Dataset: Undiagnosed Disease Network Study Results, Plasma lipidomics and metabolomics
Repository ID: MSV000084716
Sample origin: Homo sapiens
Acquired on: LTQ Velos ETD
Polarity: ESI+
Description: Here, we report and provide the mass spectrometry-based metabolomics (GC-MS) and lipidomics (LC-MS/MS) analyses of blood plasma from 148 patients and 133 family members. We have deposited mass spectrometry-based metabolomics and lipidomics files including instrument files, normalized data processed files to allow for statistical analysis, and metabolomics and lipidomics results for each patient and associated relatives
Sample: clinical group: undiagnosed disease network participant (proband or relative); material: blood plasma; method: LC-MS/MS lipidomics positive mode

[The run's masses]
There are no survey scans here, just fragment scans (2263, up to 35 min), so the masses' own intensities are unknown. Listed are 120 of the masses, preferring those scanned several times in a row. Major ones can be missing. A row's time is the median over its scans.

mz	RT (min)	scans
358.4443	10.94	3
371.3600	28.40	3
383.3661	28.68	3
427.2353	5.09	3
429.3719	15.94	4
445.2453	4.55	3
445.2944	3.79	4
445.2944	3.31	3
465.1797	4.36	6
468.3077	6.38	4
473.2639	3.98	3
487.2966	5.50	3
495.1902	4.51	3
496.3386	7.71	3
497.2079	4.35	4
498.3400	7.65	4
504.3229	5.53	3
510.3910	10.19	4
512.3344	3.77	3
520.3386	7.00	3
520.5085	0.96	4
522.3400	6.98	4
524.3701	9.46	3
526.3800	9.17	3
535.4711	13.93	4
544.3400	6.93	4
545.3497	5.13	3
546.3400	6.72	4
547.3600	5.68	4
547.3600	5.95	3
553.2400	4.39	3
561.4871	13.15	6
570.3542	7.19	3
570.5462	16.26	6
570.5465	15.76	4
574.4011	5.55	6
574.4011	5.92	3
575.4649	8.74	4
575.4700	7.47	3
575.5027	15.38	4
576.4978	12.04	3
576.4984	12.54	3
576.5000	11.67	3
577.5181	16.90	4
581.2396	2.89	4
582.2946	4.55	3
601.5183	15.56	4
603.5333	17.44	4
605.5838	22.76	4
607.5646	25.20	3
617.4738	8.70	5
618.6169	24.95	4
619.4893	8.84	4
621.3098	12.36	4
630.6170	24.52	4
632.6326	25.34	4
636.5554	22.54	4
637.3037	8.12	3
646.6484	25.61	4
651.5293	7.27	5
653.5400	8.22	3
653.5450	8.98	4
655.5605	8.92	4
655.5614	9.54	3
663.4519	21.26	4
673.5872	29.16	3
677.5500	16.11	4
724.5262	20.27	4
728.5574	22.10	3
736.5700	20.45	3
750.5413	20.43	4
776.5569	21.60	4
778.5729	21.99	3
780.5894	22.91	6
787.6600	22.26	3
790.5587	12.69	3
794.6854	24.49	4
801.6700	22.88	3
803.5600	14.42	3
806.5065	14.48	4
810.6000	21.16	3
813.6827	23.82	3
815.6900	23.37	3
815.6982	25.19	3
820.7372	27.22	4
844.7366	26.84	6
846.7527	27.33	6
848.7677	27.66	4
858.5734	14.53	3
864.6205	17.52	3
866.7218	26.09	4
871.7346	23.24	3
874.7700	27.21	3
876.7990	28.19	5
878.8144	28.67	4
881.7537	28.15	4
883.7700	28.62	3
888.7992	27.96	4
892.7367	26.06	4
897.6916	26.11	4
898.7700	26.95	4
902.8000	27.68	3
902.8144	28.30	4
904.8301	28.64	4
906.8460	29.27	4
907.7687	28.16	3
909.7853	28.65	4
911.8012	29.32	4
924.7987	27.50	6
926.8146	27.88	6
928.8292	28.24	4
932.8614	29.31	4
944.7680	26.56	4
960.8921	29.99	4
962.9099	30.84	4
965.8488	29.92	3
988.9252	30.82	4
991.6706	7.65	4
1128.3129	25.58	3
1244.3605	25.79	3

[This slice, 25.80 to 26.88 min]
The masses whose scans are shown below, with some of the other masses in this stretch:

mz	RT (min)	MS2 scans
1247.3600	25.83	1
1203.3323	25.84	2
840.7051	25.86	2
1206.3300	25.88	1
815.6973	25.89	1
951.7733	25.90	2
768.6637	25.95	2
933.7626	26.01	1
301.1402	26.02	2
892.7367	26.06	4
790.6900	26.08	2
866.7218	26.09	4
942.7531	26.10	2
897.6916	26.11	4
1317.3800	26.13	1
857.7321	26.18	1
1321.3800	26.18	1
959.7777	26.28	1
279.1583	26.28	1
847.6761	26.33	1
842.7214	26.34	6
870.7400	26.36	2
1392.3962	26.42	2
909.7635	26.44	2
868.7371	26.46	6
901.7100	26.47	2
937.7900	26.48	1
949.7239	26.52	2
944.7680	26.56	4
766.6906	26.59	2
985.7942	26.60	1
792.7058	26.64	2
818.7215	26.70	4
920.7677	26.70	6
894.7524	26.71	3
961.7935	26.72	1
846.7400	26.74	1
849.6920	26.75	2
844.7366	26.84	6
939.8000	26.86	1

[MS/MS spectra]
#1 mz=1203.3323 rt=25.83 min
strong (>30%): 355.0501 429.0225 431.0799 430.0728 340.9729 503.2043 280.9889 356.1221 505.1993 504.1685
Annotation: Likely siloxane background ion. This scan alone may not settle the call.

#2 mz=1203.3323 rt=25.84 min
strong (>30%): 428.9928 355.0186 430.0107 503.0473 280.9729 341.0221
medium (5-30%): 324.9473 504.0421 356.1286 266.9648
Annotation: Likely siloxane background ion. This scan alone may not settle the call.

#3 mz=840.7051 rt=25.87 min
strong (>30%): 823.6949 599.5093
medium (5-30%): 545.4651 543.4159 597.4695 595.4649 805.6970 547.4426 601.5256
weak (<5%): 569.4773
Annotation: Tentative composition C53H94NO6+. Some main peaks are unassigned, so the spectrum may be mixed.

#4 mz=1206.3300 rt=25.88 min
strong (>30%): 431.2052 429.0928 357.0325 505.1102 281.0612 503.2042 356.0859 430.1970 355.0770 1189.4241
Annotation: Likely siloxane background ion. This scan alone may not settle the call.

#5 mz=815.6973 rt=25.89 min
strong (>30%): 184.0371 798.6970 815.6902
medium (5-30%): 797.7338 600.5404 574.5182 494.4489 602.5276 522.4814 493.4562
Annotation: Tentatively the lipid PE-Cer 45:1;O2 (C47H95N2O6P, [M+H]+).
Peaks:
  m/z 815.6902 precursor
  m/z 602.5276 C35H73NO4P+
  m/z 184.0371 C4H11NO5P+

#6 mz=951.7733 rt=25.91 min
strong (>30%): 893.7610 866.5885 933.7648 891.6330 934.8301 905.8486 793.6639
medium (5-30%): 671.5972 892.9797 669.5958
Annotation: Tentative composition C59H103N2O7+. This ion alone may not settle the call.
Peaks:
  m/z 933.7648 C59H101N2O6+
  m/z 893.7610 C58H101O6+
  m/z 793.6639 C47H89N2O7+
  m/z 671.5972 C44H79O4+
  m/z 669.5958 C48H77O+

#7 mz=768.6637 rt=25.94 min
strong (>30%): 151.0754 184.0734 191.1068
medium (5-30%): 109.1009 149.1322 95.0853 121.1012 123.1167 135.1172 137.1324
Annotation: Fragments with one fitting formula: 151.0754 C9H11O2+, 149.1322 C11H17+, 137.1324 C10H17+, 135.1172 C10H15+, 123.1167 C9H15+, 121.1012 C9H13+, 109.1009 C8H13+, 95.0853 C7H11+. Formula: undetermined. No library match.

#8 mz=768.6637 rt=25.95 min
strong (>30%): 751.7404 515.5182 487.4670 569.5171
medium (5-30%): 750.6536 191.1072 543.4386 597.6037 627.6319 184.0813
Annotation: Tentative composition C53H86NO2+. This scan alone may not settle the call.

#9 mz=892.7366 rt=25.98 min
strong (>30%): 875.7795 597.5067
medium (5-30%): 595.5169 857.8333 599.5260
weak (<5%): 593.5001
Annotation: Tentative composition C57H98NO6+. This scan alone may not settle the call. Some main peaks are unassigned, so the spectrum may be mixed.

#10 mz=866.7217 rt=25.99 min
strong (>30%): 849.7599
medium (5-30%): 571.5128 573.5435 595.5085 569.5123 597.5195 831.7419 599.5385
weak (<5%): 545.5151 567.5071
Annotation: Tentative composition C55H96NO6+. Some main peaks are unassigned, so the spectrum may be mixed.

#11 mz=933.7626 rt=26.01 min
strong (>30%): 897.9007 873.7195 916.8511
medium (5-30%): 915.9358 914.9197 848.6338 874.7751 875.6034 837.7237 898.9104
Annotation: Tentative composition C59H101N2O6+. This ion alone may not settle the call.

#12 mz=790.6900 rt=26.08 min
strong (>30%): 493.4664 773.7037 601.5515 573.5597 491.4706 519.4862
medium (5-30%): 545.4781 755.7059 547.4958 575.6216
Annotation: Tentative composition C49H92NO6+. This scan alone may not settle the call.

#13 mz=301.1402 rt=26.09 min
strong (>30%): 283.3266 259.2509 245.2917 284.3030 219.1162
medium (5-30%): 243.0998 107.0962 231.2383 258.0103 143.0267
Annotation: Tentative composition C16H22NaO4+. This scan alone may not settle the call. Some main peaks are unassigned, so the spectrum may be mixed.

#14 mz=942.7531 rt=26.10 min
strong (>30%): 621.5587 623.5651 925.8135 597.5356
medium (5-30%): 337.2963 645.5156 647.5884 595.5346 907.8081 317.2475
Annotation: Tentative composition C61H100NO6+. This scan alone may not settle the call.
Peaks:
  m/z 623.5651 C42H73NO2+•
  m/z 621.5587 C43H73O2+
  m/z 317.2475 C21H33O2+

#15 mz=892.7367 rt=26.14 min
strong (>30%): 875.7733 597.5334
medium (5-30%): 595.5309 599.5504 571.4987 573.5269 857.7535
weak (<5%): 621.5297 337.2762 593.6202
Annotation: Tentative composition C57H98NO6+. This scan alone may not settle the call.

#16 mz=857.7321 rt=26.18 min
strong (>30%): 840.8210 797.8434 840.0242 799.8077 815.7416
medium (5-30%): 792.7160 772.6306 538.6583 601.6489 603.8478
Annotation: Tentative composition C53H97N2O6+. This ion alone may not settle the call.

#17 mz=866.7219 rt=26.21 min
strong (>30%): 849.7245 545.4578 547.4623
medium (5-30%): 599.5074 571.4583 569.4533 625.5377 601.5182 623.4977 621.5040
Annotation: The ion is C55H96NO6+. This scan alone may not settle the call.

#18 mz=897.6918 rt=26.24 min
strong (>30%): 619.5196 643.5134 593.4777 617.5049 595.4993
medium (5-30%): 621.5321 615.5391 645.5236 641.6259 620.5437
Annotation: Likely formula C57H94O6 ([M+Na]+, ion C57H94NaO6+). Class: Glycerolipids. This scan alone may not settle the call.
Peaks:
  m/z 645.5236 C44H69O3+
  m/z 593.4777 C36H65O6+

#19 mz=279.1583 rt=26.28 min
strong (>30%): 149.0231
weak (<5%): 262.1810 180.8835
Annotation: Likely formula C16H22O4 ([M+H]+, ion C16H23O4+). Class: Benzene and substituted derivatives.
Possible structures for C16H22O4 [M+H]+ (probability):
  27% Dibutyl phthalate, CCCCOC(=O)c1ccccc1C(=O)OCCCC
  8% Diisobutyl phthalate, CC(C)COC(=O)c1ccccc1C(=O)OCC(C)C
  7% Octyl hydrogen phthalate, CCCCCCCCOC(=O)c1ccccc1C(=O)O
  58% something else
Peaks:
  m/z 149.0231 C8H5O3+

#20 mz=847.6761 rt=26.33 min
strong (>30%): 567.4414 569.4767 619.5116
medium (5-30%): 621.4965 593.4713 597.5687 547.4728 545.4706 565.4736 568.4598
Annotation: Likely formula C53H92O6 ([M+Na]+, ion C53H92NaO6+). Class: Glycerolipids. This scan alone may not settle the call.
Peaks:
  m/z 567.4414 C37H59O4+
  m/z 547.4728 C35H63O4+

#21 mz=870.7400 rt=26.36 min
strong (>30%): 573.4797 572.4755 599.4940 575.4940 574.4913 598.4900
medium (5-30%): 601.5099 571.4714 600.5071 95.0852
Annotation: Fragments with one fitting formula: 95.0852 C7H11+. Formula: undetermined. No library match.

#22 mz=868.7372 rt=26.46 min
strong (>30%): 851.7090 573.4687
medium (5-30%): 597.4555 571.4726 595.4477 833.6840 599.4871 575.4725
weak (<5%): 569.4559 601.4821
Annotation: Likely formula C55H94O6 ([M+NH4]+, ion C55H98NO6+). This scan alone may not settle the call.
Peaks:
  m/z 851.7090 C55H95O6+
  m/z 571.4726 C37H63O4+
  m/z 569.4559 C37H61O4+

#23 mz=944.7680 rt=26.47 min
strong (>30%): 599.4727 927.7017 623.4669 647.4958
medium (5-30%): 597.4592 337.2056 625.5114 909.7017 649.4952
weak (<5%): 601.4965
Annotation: The ion is C61H102NO6+.

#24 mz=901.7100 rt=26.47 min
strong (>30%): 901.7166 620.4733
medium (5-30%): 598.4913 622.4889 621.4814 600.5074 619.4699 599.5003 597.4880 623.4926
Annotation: Formula: undetermined. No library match.

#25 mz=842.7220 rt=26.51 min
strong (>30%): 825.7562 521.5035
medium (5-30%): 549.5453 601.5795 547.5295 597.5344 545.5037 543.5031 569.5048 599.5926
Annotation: Elutes with scan 20, and the two masses fit one molecule, C53H92O6, as [M+Na]+ there and [M+NH4]+ here. The ion is then C53H96NO6+.

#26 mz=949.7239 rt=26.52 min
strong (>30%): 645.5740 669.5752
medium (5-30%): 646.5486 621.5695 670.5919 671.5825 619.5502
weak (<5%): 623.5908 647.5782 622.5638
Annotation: The ion is C61H98NaO6+. This scan alone may not settle the call.

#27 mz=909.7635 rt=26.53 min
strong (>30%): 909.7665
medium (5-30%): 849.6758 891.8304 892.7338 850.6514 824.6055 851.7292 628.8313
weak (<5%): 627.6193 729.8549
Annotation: Tentative composition C57H101N2O6+. This ion alone may not settle the call.

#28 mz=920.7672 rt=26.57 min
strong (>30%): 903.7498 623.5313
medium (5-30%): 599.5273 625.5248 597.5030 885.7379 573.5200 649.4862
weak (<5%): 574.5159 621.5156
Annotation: The ion is C59H102NO6+.

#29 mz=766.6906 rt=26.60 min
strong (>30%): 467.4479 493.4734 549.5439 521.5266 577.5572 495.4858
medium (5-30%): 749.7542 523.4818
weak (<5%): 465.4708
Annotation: Tentative composition C47H92NO6+. This scan alone may not settle the call.

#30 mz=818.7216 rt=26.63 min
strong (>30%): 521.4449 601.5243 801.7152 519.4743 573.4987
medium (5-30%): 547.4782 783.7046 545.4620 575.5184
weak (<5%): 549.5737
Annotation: The ion is C51H96NO6+.

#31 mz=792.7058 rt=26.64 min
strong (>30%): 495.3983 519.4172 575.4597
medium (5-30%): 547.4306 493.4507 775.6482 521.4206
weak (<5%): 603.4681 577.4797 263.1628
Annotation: Tentative composition C49H94NO6+. This scan alone may not settle the call. Some main peaks are unassigned, so the spectrum may be mixed.

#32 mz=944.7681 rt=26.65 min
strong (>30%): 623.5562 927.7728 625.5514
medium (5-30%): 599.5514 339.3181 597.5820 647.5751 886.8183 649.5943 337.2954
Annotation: Tentative composition C61H102NO6+.

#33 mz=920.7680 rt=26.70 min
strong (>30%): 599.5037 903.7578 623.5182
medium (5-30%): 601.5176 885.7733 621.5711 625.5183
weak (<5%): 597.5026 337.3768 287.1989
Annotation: Tentative composition C59H102NO6+.
Peaks:
  m/z 625.5183 C41H69O4+
  m/z 601.5176 C39H69O4+
  m/z 599.5037 C39H67O4+

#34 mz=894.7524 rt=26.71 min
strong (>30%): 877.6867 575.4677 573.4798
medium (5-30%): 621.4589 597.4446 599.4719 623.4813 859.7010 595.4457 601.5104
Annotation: The ion is C57H100NO6+.

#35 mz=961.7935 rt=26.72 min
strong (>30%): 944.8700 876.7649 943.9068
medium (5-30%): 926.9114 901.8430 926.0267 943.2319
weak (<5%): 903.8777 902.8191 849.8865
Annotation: Tentative composition C61H105N2O6+. This ion alone may not settle the call. Some main peaks are unassigned, so the spectrum may be mixed.

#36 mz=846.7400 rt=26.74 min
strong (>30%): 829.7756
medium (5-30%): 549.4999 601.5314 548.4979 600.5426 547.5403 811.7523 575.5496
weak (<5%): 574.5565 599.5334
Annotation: Tentative composition C53H98NO6+. What was isolated is the M+2 isotope of that ion.

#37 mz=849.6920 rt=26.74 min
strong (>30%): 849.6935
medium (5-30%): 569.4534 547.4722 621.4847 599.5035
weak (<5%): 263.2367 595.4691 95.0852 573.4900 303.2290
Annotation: Tentative composition C53H94NaO6+.
Peaks:
  m/z 849.6935 precursor
  m/z 621.4847 C39H66NaO4+
  m/z 599.5035 C39H67O4+
  m/z 595.4691 C37H64NaO4+
  m/z 569.4534 C35H62NaO4+
  m/z 547.4722 C35H63O4+
  m/z 303.2290 C18H32NaO2+
  m/z 263.2367 C18H31O+
  m/z 95.0852 C7H11+

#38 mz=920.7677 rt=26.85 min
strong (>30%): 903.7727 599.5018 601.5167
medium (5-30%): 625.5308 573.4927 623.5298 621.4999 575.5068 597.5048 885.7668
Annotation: The ion is C59H102NO6+.

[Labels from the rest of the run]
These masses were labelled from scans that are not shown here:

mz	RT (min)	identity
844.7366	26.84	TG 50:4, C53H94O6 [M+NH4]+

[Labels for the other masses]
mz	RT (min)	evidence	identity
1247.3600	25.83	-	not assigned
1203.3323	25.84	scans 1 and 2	probably a siloxane background ion
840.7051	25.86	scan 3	tentatively C53H94NO6+ (the spectrum may be mixed)
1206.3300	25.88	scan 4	probably a siloxane background ion
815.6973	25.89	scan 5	tentatively PE-Cer 45:1;O2, C47H95N2O6P [M+H]+
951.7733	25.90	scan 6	tentatively C59H103N2O7+
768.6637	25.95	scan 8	tentatively C53H86NO2+
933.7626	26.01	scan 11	tentatively C59H101N2O6+
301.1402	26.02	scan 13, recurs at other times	tentatively C16H22NaO4+ (the spectrum may be mixed) (perhaps background, or a peak's tail)
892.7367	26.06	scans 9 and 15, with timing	probably [M+NH4]+ of the molecule that gives 897.6916 (C57H94O6)
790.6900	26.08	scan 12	tentatively C49H92NO6+
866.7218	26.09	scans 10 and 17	tentatively C55H96NO6+ (the spectrum may be mixed)
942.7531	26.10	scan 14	tentatively C61H100NO6+
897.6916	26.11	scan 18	probably C57H94O6 [M+Na]+
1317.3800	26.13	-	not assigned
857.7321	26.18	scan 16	tentatively C53H97N2O6+
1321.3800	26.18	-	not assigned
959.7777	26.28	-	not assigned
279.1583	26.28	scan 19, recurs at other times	probably C16H22O4 [M+H]+ (perhaps background, or a peak's tail)
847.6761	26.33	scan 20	probably C53H92O6 [M+Na]+
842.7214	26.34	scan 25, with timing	probably [M+NH4]+ of the molecule that gives 847.6761 (C53H92O6)
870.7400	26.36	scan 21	not assigned
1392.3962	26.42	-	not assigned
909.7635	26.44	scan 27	tentatively C57H101N2O6+
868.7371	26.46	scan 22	probably C55H94O6 [M+NH4]+
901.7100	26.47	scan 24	not assigned
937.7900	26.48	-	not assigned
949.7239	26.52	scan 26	probably C61H98NaO6+
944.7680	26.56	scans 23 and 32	probably C61H102NO6+
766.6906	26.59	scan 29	tentatively C47H92NO6+
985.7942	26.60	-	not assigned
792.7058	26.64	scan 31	tentatively C49H94NO6+ (the spectrum may be mixed)
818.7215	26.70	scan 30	probably C51H96NO6+
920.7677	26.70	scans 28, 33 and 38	probably C59H102NO6+
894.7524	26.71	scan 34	probably C57H100NO6+
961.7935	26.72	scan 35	tentatively C61H105N2O6+ (the spectrum may be mixed)
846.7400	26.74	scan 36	perhaps an isotope peak of C53H98NO6+
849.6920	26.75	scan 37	tentatively C53H94NaO6+
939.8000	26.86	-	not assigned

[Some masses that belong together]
- At 26.11 min, 2 masses probably come from one molecule, C57H94O6: 897.6916 [M+Na]+ and 892.7367 [M+NH4]+.
- At 26.33 min, 2 masses probably come from one molecule, C53H92O6: 847.6761 [M+Na]+ and 842.7214 [M+NH4]+.